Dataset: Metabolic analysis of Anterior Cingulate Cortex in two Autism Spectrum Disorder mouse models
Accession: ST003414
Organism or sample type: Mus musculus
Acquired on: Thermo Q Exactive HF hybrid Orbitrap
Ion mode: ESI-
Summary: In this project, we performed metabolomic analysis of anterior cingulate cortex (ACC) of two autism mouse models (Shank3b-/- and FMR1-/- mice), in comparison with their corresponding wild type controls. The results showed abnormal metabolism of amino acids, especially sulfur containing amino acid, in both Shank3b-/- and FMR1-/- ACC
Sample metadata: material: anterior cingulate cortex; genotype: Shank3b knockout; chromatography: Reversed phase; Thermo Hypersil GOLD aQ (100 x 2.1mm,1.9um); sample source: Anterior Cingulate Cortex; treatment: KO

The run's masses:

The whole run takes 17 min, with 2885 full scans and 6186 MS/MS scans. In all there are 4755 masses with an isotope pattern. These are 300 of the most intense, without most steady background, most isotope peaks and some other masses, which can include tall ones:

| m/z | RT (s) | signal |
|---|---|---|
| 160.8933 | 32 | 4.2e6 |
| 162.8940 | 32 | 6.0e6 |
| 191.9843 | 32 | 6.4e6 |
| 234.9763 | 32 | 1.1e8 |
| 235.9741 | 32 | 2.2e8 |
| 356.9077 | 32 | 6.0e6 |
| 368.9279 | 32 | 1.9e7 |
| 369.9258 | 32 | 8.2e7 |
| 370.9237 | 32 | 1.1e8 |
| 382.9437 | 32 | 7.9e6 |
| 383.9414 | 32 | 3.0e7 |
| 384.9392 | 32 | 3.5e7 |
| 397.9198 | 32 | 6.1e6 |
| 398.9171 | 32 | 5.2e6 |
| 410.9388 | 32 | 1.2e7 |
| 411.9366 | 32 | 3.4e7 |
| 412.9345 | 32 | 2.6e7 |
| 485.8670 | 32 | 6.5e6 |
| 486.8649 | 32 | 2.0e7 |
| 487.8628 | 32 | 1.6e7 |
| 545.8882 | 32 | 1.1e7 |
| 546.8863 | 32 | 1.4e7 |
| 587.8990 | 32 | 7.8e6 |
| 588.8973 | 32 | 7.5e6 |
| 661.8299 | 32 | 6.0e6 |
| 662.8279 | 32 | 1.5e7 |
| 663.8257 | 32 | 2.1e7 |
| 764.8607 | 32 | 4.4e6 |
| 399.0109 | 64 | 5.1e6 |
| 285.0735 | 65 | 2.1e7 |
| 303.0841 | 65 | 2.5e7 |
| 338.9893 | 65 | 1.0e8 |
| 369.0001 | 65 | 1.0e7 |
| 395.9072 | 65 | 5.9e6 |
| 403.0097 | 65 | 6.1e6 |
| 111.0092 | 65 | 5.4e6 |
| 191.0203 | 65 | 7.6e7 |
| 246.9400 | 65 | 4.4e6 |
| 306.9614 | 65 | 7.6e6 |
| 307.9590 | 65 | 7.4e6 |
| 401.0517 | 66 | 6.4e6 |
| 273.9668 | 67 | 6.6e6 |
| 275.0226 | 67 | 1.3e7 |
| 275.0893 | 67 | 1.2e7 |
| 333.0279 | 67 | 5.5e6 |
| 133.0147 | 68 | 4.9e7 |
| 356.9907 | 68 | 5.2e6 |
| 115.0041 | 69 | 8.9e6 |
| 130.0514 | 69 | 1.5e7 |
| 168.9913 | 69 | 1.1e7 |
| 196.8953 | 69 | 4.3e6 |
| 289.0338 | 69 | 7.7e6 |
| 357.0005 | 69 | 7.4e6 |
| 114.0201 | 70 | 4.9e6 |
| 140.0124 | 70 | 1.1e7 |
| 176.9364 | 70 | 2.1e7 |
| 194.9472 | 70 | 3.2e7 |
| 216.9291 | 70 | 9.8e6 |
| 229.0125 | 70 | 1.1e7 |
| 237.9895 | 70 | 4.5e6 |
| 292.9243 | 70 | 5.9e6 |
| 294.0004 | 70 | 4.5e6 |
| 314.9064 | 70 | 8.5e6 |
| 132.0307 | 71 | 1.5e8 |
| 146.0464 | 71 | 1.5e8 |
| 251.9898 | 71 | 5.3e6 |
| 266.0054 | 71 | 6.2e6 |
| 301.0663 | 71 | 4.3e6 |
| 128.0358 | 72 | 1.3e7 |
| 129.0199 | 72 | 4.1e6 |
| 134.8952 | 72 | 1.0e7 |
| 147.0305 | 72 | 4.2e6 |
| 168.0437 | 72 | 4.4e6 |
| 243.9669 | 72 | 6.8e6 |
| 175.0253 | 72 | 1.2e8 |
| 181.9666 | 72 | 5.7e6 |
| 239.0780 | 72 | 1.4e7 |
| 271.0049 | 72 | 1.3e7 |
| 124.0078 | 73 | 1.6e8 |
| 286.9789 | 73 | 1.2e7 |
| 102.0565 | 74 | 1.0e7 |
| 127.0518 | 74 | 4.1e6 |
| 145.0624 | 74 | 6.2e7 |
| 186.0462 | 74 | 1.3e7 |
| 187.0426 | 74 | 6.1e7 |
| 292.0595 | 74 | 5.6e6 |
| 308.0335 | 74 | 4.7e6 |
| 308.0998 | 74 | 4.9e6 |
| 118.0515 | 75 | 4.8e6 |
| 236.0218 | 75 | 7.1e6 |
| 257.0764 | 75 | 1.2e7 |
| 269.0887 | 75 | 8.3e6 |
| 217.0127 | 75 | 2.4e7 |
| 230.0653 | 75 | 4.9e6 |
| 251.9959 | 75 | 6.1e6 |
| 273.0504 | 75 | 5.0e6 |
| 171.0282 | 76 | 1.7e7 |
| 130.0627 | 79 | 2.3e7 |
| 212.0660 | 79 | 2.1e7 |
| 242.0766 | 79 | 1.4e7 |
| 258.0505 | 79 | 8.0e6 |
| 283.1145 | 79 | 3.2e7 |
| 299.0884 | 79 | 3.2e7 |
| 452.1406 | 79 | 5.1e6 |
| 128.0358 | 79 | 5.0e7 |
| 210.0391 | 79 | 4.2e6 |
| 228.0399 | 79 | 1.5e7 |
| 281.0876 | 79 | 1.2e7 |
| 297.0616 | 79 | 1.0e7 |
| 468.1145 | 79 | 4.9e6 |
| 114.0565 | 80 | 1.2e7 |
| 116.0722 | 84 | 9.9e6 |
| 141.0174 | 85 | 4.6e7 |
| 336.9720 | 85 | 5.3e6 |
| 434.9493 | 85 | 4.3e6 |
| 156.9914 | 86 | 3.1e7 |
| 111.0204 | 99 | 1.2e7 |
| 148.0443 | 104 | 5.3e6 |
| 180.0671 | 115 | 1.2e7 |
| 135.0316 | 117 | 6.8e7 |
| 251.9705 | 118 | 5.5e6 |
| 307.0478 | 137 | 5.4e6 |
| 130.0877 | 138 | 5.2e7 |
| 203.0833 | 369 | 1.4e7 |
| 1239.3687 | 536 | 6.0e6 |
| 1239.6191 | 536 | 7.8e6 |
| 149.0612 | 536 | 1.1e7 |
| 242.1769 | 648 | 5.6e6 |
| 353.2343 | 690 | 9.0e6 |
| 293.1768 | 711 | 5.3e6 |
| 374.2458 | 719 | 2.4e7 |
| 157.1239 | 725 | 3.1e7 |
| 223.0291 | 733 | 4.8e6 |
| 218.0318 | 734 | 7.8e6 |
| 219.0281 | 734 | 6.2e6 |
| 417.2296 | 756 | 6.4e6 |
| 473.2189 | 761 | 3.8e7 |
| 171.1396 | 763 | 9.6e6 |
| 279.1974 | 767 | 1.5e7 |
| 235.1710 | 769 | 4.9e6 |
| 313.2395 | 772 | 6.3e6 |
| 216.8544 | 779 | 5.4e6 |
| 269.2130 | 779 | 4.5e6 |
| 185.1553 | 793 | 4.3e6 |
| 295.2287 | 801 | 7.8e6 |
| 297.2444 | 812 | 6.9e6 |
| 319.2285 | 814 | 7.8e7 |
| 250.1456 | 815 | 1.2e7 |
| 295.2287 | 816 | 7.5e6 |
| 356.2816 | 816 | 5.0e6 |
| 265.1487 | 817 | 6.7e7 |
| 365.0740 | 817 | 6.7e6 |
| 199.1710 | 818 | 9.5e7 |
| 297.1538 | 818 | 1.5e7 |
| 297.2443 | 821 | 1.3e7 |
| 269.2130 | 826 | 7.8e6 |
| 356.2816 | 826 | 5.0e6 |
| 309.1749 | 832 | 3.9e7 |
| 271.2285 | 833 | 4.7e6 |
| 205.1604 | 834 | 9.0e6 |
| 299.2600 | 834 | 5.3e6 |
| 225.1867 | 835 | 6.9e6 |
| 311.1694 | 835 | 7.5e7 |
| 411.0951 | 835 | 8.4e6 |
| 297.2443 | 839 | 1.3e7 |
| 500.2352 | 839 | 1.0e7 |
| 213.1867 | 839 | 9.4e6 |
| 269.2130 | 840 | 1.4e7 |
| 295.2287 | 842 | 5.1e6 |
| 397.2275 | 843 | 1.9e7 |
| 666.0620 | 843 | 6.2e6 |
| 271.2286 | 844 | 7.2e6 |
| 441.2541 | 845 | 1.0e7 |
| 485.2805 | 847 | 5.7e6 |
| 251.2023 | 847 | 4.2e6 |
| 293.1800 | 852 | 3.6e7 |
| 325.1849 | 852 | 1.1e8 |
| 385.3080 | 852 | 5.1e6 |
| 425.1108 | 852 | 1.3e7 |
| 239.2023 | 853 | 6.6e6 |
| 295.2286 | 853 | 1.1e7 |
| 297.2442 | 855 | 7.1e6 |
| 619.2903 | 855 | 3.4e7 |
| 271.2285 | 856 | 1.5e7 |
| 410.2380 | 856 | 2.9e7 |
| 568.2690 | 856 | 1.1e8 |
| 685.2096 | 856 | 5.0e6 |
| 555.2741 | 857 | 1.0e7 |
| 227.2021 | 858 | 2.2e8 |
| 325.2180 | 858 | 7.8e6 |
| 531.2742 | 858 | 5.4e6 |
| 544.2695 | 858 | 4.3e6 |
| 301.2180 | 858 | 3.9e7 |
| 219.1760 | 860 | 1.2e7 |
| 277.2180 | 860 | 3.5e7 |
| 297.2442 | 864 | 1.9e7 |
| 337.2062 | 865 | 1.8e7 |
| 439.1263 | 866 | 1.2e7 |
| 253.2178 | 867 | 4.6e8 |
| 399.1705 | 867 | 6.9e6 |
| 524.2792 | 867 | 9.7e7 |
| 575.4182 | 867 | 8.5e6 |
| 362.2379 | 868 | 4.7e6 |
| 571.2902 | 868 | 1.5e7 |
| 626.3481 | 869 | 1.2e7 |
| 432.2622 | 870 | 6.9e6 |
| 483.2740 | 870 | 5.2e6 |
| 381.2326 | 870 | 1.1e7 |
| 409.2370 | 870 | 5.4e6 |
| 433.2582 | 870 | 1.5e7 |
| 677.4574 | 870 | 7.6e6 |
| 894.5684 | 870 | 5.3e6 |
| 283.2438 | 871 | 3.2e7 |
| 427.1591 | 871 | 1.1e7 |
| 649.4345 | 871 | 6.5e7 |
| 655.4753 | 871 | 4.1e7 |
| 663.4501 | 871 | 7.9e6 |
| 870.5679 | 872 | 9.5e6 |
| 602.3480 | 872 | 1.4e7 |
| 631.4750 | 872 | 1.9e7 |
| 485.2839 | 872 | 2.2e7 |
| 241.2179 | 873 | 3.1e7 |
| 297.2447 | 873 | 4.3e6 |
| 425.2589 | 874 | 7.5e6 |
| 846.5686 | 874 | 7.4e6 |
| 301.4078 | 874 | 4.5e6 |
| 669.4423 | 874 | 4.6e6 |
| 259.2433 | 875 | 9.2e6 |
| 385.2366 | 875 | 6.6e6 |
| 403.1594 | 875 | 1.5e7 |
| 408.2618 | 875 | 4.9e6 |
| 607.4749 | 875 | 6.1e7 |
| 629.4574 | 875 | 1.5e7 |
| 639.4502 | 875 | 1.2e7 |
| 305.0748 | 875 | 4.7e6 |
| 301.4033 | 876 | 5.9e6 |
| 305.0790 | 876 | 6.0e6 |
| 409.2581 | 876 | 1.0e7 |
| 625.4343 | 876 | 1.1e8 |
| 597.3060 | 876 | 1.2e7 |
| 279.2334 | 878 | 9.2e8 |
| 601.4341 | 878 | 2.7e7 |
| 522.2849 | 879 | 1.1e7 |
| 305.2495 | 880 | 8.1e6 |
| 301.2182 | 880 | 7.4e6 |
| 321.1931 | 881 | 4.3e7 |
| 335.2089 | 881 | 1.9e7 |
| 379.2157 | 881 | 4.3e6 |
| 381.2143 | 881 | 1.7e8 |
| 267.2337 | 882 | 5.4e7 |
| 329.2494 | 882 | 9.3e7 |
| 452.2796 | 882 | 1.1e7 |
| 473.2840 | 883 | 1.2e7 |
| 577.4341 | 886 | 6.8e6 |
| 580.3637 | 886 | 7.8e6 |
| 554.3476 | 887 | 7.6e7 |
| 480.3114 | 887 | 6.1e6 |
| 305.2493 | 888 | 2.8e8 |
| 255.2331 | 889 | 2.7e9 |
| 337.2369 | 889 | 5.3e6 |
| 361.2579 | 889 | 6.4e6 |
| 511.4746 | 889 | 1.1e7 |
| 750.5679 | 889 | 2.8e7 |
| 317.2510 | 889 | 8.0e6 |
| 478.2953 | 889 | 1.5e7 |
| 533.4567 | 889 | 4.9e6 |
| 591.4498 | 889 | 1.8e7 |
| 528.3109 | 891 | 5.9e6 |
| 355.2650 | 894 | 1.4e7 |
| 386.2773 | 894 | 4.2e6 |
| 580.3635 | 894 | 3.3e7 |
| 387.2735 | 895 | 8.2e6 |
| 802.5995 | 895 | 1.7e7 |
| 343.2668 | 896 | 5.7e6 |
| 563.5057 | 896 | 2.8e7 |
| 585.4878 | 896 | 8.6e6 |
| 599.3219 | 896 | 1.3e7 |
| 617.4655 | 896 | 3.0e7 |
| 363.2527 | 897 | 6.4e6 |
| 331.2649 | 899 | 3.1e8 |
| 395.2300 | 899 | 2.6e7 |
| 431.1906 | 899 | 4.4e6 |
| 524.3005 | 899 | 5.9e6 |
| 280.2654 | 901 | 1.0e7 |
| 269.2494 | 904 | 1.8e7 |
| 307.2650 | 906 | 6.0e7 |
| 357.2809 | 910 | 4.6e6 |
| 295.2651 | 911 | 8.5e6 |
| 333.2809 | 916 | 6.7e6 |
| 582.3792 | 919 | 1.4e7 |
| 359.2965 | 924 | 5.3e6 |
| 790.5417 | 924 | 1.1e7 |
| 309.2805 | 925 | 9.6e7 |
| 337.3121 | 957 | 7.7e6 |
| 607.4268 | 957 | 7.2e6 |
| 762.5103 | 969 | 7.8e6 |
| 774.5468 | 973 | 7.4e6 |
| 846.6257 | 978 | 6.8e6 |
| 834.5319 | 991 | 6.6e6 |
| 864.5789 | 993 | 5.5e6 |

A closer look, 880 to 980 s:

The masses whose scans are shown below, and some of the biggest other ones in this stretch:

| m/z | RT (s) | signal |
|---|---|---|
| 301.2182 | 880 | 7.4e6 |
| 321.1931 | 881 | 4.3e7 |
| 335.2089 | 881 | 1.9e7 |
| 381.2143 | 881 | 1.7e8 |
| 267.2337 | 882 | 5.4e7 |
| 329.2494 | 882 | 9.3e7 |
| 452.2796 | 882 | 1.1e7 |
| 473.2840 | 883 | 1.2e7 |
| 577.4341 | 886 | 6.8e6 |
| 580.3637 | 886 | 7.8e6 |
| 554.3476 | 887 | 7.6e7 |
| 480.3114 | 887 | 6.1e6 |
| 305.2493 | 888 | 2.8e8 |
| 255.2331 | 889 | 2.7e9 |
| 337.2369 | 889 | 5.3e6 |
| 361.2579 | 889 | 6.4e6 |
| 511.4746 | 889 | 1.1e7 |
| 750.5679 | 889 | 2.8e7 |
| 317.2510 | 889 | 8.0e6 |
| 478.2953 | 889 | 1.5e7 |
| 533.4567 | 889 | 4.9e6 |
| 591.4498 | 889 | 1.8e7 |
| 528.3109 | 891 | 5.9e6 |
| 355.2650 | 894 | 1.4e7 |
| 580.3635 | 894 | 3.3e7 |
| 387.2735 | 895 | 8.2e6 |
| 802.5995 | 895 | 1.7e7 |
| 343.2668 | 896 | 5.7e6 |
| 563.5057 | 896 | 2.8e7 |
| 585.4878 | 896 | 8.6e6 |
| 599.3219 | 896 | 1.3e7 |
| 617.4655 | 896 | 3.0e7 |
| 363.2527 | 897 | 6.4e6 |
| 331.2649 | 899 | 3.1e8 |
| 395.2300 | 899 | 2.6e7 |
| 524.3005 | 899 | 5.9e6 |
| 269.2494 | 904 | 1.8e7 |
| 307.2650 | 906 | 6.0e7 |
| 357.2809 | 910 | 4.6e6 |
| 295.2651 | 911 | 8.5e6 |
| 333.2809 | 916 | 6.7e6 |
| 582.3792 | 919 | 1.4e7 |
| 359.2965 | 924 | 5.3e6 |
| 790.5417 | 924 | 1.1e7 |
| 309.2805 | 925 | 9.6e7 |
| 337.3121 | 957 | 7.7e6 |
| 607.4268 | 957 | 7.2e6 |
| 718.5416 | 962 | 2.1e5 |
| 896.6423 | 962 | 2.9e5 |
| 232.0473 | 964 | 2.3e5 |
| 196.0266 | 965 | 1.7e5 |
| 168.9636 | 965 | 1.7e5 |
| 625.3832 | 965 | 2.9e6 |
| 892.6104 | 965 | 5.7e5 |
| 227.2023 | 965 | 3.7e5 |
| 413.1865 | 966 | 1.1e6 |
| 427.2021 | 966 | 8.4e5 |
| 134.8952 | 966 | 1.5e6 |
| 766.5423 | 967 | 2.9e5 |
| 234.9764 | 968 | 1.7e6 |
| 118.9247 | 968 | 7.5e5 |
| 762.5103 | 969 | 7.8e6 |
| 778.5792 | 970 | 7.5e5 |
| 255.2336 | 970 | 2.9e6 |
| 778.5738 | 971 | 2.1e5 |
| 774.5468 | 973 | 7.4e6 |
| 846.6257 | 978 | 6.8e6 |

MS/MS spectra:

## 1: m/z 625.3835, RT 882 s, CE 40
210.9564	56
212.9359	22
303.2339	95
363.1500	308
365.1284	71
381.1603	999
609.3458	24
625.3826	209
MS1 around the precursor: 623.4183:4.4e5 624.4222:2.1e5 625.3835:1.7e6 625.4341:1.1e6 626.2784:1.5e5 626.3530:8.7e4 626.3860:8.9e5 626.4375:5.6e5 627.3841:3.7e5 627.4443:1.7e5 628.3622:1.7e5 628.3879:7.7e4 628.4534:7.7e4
Tentative formulas, best first: C31H61O8S2- 0.86. Top candidate: [M-H]- of C31H62O8S2. Under C31H61O8S2-: assigned product ions: 381.1603 C16H29O8S-, 365.1284 C15H25O8S-, 363.1500 C16H27O7S-, 303.2339 C20H31O2-, 210.9564 C4H3O8S-.

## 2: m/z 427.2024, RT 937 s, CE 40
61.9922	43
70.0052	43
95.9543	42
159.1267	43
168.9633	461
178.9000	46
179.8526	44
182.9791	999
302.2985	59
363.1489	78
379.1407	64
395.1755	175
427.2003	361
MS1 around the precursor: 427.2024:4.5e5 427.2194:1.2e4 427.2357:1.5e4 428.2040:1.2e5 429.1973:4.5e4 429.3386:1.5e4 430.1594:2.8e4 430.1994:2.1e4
Neutral losses: CH4O to 395.1755. Tentative formulas, best first: C18H35O9S- 0.13.

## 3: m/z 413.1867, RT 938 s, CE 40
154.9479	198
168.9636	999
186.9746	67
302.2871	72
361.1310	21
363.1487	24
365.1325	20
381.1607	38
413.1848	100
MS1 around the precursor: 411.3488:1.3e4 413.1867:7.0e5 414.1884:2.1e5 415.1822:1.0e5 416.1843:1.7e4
Tentative formulas, best first: C17H33O9S- 0.20.

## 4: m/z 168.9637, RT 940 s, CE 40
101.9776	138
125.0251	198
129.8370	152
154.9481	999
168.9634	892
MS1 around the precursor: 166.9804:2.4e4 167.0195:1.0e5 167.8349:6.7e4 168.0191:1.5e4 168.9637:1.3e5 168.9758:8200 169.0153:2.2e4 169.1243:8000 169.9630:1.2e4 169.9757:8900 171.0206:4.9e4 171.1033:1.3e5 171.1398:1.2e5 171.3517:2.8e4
Reads as inorganic or metal-containing ion. (p = 0.65)

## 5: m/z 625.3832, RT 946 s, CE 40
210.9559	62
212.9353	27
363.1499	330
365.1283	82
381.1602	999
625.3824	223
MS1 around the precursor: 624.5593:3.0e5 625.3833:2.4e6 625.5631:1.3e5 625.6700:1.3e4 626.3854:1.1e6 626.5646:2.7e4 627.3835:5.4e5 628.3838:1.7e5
Tentative formulas, best first: C31H61O8S2- 0.88. Top candidate: [M-H]- of C31H62O8S2. Under C31H61O8S2-: fragments: 381.1602 C16H29O8S-, 365.1283 C15H25O8S-, 363.1499 C16H27O7S-, 210.9559 C4H3O8S-.

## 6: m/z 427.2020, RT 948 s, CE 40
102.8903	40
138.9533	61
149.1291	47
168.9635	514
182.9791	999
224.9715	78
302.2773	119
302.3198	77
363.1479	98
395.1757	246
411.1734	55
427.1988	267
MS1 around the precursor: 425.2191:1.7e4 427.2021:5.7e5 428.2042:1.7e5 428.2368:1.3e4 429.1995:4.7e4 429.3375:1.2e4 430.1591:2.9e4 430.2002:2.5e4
Neutral losses: CH4O to 395.1757. Tentative formulas, best first: C18H35O9S- 0.16.

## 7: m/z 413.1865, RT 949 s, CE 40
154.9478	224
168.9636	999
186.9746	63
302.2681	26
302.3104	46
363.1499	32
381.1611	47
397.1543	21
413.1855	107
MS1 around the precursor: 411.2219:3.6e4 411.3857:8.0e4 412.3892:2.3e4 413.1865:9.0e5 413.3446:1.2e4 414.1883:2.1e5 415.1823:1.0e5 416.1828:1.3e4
Tentative formulas, best first: C17H33O9S- 0.11.

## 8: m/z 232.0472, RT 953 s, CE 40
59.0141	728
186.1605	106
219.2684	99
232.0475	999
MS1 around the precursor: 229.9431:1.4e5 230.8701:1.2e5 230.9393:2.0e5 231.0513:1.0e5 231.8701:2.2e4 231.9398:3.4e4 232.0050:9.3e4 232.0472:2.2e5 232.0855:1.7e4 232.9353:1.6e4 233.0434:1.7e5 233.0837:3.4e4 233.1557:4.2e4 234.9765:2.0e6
Best ion formula, uncertain: C8H10NO7-. A better scan would help confirm this. (p = 0.78).
Peaks: 232.0475 = C8H10NO7- (precursor); 59.0141 = C2H3O2-
Structure candidates for C8H11NO7 [M-H]-, most likely first: 2,3-diacetyloxy-4-amino-4-oxobutanoic acid, CC(=O)OC(C(N)=O)C(OC(C)=O)C(=O)O 17%; CC(=O)OC1COC2C(O[N+](=O)[O-])COC12 4%; something else 79%

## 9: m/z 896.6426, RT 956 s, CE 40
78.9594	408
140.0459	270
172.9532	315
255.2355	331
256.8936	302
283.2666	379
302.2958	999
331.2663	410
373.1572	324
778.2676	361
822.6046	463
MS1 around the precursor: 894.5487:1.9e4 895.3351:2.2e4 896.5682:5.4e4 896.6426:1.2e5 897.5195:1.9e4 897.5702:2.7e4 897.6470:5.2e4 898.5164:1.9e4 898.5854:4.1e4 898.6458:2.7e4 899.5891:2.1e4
[M+CH3COO]- of PC 18:0_22:4, C48H88NO8P (rule-based lipid annotation). Chain lengths come from the fragments; sn-positions and double-bond positions are open.
Peaks: 822.6046 = C47H85NO8P-; 331.2663 = C22H35O2-; 172.9532 = C4NO5P-•; 78.9594 = O3P-

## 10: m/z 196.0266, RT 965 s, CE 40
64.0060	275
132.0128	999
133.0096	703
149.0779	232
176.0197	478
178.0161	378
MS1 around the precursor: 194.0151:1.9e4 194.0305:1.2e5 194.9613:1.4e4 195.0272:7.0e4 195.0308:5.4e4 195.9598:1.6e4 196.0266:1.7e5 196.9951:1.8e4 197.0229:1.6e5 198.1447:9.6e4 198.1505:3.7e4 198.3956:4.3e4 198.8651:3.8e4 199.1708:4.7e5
Neutral losses: H2O to 178.0161, HF to 176.0197.

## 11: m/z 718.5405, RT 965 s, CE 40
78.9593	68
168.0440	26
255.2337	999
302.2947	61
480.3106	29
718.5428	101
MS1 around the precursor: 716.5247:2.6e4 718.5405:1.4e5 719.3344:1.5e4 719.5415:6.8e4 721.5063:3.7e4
Ion formula C39H77NO8P-; adduct and structure open. (p = 1.00).
Peaks: 718.5428 = C39H77NO8P- (precursor); 255.2337 = C16H31O2-; 78.9593 = O3P-

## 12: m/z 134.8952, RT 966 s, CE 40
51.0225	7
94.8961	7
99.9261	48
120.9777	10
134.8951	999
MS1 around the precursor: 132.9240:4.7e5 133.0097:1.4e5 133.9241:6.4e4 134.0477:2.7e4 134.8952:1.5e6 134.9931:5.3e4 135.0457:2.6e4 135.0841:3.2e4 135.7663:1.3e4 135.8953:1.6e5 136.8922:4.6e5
Reads as inorganic or metal-containing ion. (p = 0.65)

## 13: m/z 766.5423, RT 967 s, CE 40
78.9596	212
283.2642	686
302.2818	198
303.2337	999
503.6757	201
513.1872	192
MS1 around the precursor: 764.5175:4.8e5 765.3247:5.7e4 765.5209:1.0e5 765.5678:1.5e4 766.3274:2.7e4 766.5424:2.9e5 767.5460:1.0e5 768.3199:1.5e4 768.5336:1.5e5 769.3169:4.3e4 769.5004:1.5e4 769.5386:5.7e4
[M-H]- of PE 38:4, C43H78NO8P. (p = 0.90).
Peaks: 303.2337 = C20H31O2-; 283.2642 = C18H35O2-; 78.9596 = O3P-

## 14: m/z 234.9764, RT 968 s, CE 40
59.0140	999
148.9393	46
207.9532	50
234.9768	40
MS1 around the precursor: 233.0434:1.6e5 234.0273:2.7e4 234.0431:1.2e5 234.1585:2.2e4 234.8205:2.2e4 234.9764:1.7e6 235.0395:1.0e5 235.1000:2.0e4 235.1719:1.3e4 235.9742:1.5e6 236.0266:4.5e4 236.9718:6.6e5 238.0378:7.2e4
Tentative formulas, best first: C6H4ClN2O6- 0.11.

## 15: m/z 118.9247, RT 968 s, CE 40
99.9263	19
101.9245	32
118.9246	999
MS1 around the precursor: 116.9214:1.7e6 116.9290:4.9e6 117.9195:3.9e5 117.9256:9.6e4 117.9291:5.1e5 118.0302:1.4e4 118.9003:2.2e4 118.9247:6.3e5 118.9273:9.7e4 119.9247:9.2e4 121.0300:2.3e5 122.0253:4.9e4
Reads as inorganic or metal-containing ion. A better scan would help confirm this. (p = 0.78)

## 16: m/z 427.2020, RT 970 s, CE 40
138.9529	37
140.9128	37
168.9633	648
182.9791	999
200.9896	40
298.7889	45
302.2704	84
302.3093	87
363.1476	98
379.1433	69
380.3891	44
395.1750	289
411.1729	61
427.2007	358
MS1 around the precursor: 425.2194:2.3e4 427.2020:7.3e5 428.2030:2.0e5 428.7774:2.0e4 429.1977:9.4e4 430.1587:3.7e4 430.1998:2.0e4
Neutral losses: CH4O to 395.1750. Tentative formulas, best first: C18H35O9S- 0.25.

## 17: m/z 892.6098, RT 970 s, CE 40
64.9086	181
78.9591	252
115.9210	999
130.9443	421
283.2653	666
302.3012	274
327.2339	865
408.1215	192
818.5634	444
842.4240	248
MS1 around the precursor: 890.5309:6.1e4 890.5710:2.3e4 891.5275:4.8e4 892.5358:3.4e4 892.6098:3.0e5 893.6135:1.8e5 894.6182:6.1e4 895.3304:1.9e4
Best ion formula, uncertain: C50H87NO10P-.

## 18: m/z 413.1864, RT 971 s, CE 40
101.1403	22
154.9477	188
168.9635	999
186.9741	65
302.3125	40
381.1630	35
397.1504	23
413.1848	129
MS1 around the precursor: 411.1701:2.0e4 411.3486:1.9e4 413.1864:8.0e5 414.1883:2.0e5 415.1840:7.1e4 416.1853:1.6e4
Tentative formulas, best first: C17H33O9S- 0.38.

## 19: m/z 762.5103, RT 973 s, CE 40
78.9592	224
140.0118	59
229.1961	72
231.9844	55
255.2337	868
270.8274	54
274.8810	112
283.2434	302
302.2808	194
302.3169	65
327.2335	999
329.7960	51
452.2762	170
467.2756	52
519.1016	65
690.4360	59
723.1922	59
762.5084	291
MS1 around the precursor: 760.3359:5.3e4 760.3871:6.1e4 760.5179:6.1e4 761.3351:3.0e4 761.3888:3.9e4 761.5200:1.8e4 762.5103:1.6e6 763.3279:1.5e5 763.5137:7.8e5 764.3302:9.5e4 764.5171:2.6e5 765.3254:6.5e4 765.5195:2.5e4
phosphatidylethanolamine; PE 16:0_22:6; C43H74NO8P; [M-H]-. Chain lengths come from the fragments; sn-positions and double-bond positions are open.
Peaks: 762.5084 = C43H73NO8P- (precursor); 327.2335 = C22H31O2-; 283.2434 = C21H31-; 255.2337 = C16H31O2-; 229.1961 = C17H25-; 140.0118 = C2H7NO4P-; 78.9592 = O3P-

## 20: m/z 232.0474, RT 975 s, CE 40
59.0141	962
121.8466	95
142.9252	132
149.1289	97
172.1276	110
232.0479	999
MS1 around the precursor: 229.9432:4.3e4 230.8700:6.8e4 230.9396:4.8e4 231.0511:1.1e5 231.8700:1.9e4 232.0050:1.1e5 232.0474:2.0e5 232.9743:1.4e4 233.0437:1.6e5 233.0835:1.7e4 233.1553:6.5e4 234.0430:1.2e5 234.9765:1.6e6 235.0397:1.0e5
Best ion formula, uncertain: C8H10NO7-. A better scan would help confirm this. (p = 0.78).
Peaks: 232.0479 = C8H10NO7- (precursor); 59.0141 = C2H3O2-
Structure candidates for C8H11NO7 [M-H]-, most likely first: 2,3-diacetyloxy-4-amino-4-oxobutanoic acid, CC(=O)OC(C(N)=O)C(OC(C)=O)C(=O)O 17%; CC(=O)OC1COC2C(O[N+](=O)[O-])COC12 4%; something else 79%

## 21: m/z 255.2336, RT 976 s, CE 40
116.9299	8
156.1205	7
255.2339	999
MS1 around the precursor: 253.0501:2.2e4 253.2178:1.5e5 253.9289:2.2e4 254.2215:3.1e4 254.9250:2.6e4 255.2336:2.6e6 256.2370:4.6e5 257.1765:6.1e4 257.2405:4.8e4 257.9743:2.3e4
Best ion formula, uncertain: C16H31O2-. A better scan would help confirm this.

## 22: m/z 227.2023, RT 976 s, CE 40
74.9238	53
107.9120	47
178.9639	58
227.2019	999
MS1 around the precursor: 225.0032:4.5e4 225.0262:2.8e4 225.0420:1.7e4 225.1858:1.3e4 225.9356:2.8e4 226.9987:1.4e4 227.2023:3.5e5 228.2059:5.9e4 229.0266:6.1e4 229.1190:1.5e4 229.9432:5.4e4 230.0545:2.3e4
Best ion formula, uncertain: C14H27O2-.

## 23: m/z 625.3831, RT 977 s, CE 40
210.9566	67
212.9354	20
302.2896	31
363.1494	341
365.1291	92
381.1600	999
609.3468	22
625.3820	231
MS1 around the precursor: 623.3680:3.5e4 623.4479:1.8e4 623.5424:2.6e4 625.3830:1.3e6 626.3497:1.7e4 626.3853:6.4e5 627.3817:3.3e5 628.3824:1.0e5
Tentative formulas, best first: C31H61O8S2- 0.85. Top candidate: [M-H]- of C31H62O8S2. Under C31H61O8S2-: assigned ions: 381.1600 C16H29O8S-, 365.1291 C15H25O8S-, 363.1494 C16H27O7S-, 210.9566 C4H3O8S-.

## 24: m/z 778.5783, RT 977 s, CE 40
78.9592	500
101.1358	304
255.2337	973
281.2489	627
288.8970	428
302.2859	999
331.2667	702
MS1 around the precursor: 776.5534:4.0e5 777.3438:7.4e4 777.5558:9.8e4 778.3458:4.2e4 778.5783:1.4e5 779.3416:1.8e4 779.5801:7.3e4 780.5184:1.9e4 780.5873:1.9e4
Best ion formula, uncertain: C45H81NO7P-. A better scan would help confirm this. (p = 0.74).
Peaks: 302.2859 = C21H36N-; 281.2489 = C18H33O2-; 255.2337 = C16H31O2-; 78.9592 = O3P-

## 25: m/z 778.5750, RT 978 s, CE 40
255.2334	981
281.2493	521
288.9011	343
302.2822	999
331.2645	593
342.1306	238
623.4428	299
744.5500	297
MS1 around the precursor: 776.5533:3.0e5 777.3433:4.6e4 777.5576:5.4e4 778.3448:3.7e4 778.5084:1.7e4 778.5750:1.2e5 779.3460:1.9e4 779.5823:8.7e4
Best ion formula, uncertain: C45H81NO7P-. A better scan would help confirm this. (p = 0.73).
Peaks: 744.5500 = C45H77O6P-•; 331.2645 = C22H35O2-; 281.2493 = C18H33O2-; 255.2334 = C16H31O2-

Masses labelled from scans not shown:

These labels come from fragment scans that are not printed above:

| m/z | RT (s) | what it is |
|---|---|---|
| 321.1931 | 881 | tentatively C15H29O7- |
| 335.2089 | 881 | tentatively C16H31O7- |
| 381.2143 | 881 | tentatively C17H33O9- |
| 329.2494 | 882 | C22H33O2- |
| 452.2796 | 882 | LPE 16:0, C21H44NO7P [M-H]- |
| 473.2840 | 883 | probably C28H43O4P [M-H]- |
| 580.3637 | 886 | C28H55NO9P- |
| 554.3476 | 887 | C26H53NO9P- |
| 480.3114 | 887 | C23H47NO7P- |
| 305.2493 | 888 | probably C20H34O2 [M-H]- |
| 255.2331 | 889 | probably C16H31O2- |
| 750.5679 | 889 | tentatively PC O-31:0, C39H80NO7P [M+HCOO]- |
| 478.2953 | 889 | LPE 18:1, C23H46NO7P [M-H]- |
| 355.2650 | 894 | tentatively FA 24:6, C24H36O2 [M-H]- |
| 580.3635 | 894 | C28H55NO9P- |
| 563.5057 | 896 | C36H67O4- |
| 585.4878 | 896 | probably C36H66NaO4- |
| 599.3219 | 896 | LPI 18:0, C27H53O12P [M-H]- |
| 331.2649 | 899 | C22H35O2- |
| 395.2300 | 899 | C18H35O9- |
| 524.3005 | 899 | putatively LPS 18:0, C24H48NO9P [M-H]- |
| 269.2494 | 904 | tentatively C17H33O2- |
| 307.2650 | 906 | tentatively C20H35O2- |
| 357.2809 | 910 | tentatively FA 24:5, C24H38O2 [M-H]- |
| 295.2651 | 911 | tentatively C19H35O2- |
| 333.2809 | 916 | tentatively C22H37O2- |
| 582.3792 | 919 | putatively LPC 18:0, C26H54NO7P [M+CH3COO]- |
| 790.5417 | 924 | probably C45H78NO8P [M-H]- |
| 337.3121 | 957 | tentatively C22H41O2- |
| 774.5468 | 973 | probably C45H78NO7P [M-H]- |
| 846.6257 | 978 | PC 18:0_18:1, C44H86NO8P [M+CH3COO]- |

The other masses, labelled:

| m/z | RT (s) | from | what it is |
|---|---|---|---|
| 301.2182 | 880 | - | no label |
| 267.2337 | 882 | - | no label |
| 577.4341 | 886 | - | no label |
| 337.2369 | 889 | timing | probably [M-H+CH3COONa]- of the molecule that gives 255.2331 (C16H32O2) |
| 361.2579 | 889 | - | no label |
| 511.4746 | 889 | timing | probably [2M-H]- of the molecule that gives 255.2331 (C16H32O2) |
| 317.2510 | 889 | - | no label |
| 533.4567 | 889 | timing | probably [2M+Na-2H]- of the molecule that gives 255.2331 (C16H32O2) |
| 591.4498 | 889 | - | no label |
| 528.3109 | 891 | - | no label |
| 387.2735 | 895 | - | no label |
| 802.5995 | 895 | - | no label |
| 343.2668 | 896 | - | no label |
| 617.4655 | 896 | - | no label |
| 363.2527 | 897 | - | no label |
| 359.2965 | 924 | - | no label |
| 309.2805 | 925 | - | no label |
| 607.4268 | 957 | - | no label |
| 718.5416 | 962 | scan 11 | C39H77NO8P- |
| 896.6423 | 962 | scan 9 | PC 18:0_22:4, C48H88NO8P [M+CH3COO]- |
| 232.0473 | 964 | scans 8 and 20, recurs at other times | tentatively C8H10NO7- (perhaps background, or a peak's tail) |
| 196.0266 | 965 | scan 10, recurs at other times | no label (perhaps background, or a peak's tail) |
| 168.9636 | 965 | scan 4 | probably an inorganic or metal-containing ion |
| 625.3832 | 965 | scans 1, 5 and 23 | no label |
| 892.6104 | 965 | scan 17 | tentatively C50H87NO10P- |
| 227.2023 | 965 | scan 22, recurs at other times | tentatively C14H27O2- (perhaps background, or a peak's tail) |
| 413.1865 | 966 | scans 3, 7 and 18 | no label |
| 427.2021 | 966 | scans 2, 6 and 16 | no label |
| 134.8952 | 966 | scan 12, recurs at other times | probably an inorganic or metal-containing ion (perhaps background, or a peak's tail) |
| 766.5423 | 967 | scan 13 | PE 38:4, C43H78NO8P [M-H]- |
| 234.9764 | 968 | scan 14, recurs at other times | no label (perhaps background, or a peak's tail) |
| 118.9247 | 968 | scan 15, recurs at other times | probably an inorganic or metal-containing ion (perhaps background, or a peak's tail) |
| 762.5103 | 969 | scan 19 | PE 16:0_22:6, C43H74NO8P [M-H]- |
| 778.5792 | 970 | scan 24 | tentatively C45H81NO7P- |
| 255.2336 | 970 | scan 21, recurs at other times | tentatively C16H31O2- (perhaps background, or a peak's tail) |
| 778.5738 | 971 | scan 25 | tentatively C45H81NO7P- |

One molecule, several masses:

- At 889 s, 4 masses probably come from one molecule, C16H32O2: 255.2331 [M-H]-, 337.2369 [M-H+CH3COONa]-, 511.4746 [2M-H]- and 533.4567 [2M+Na-2H]-.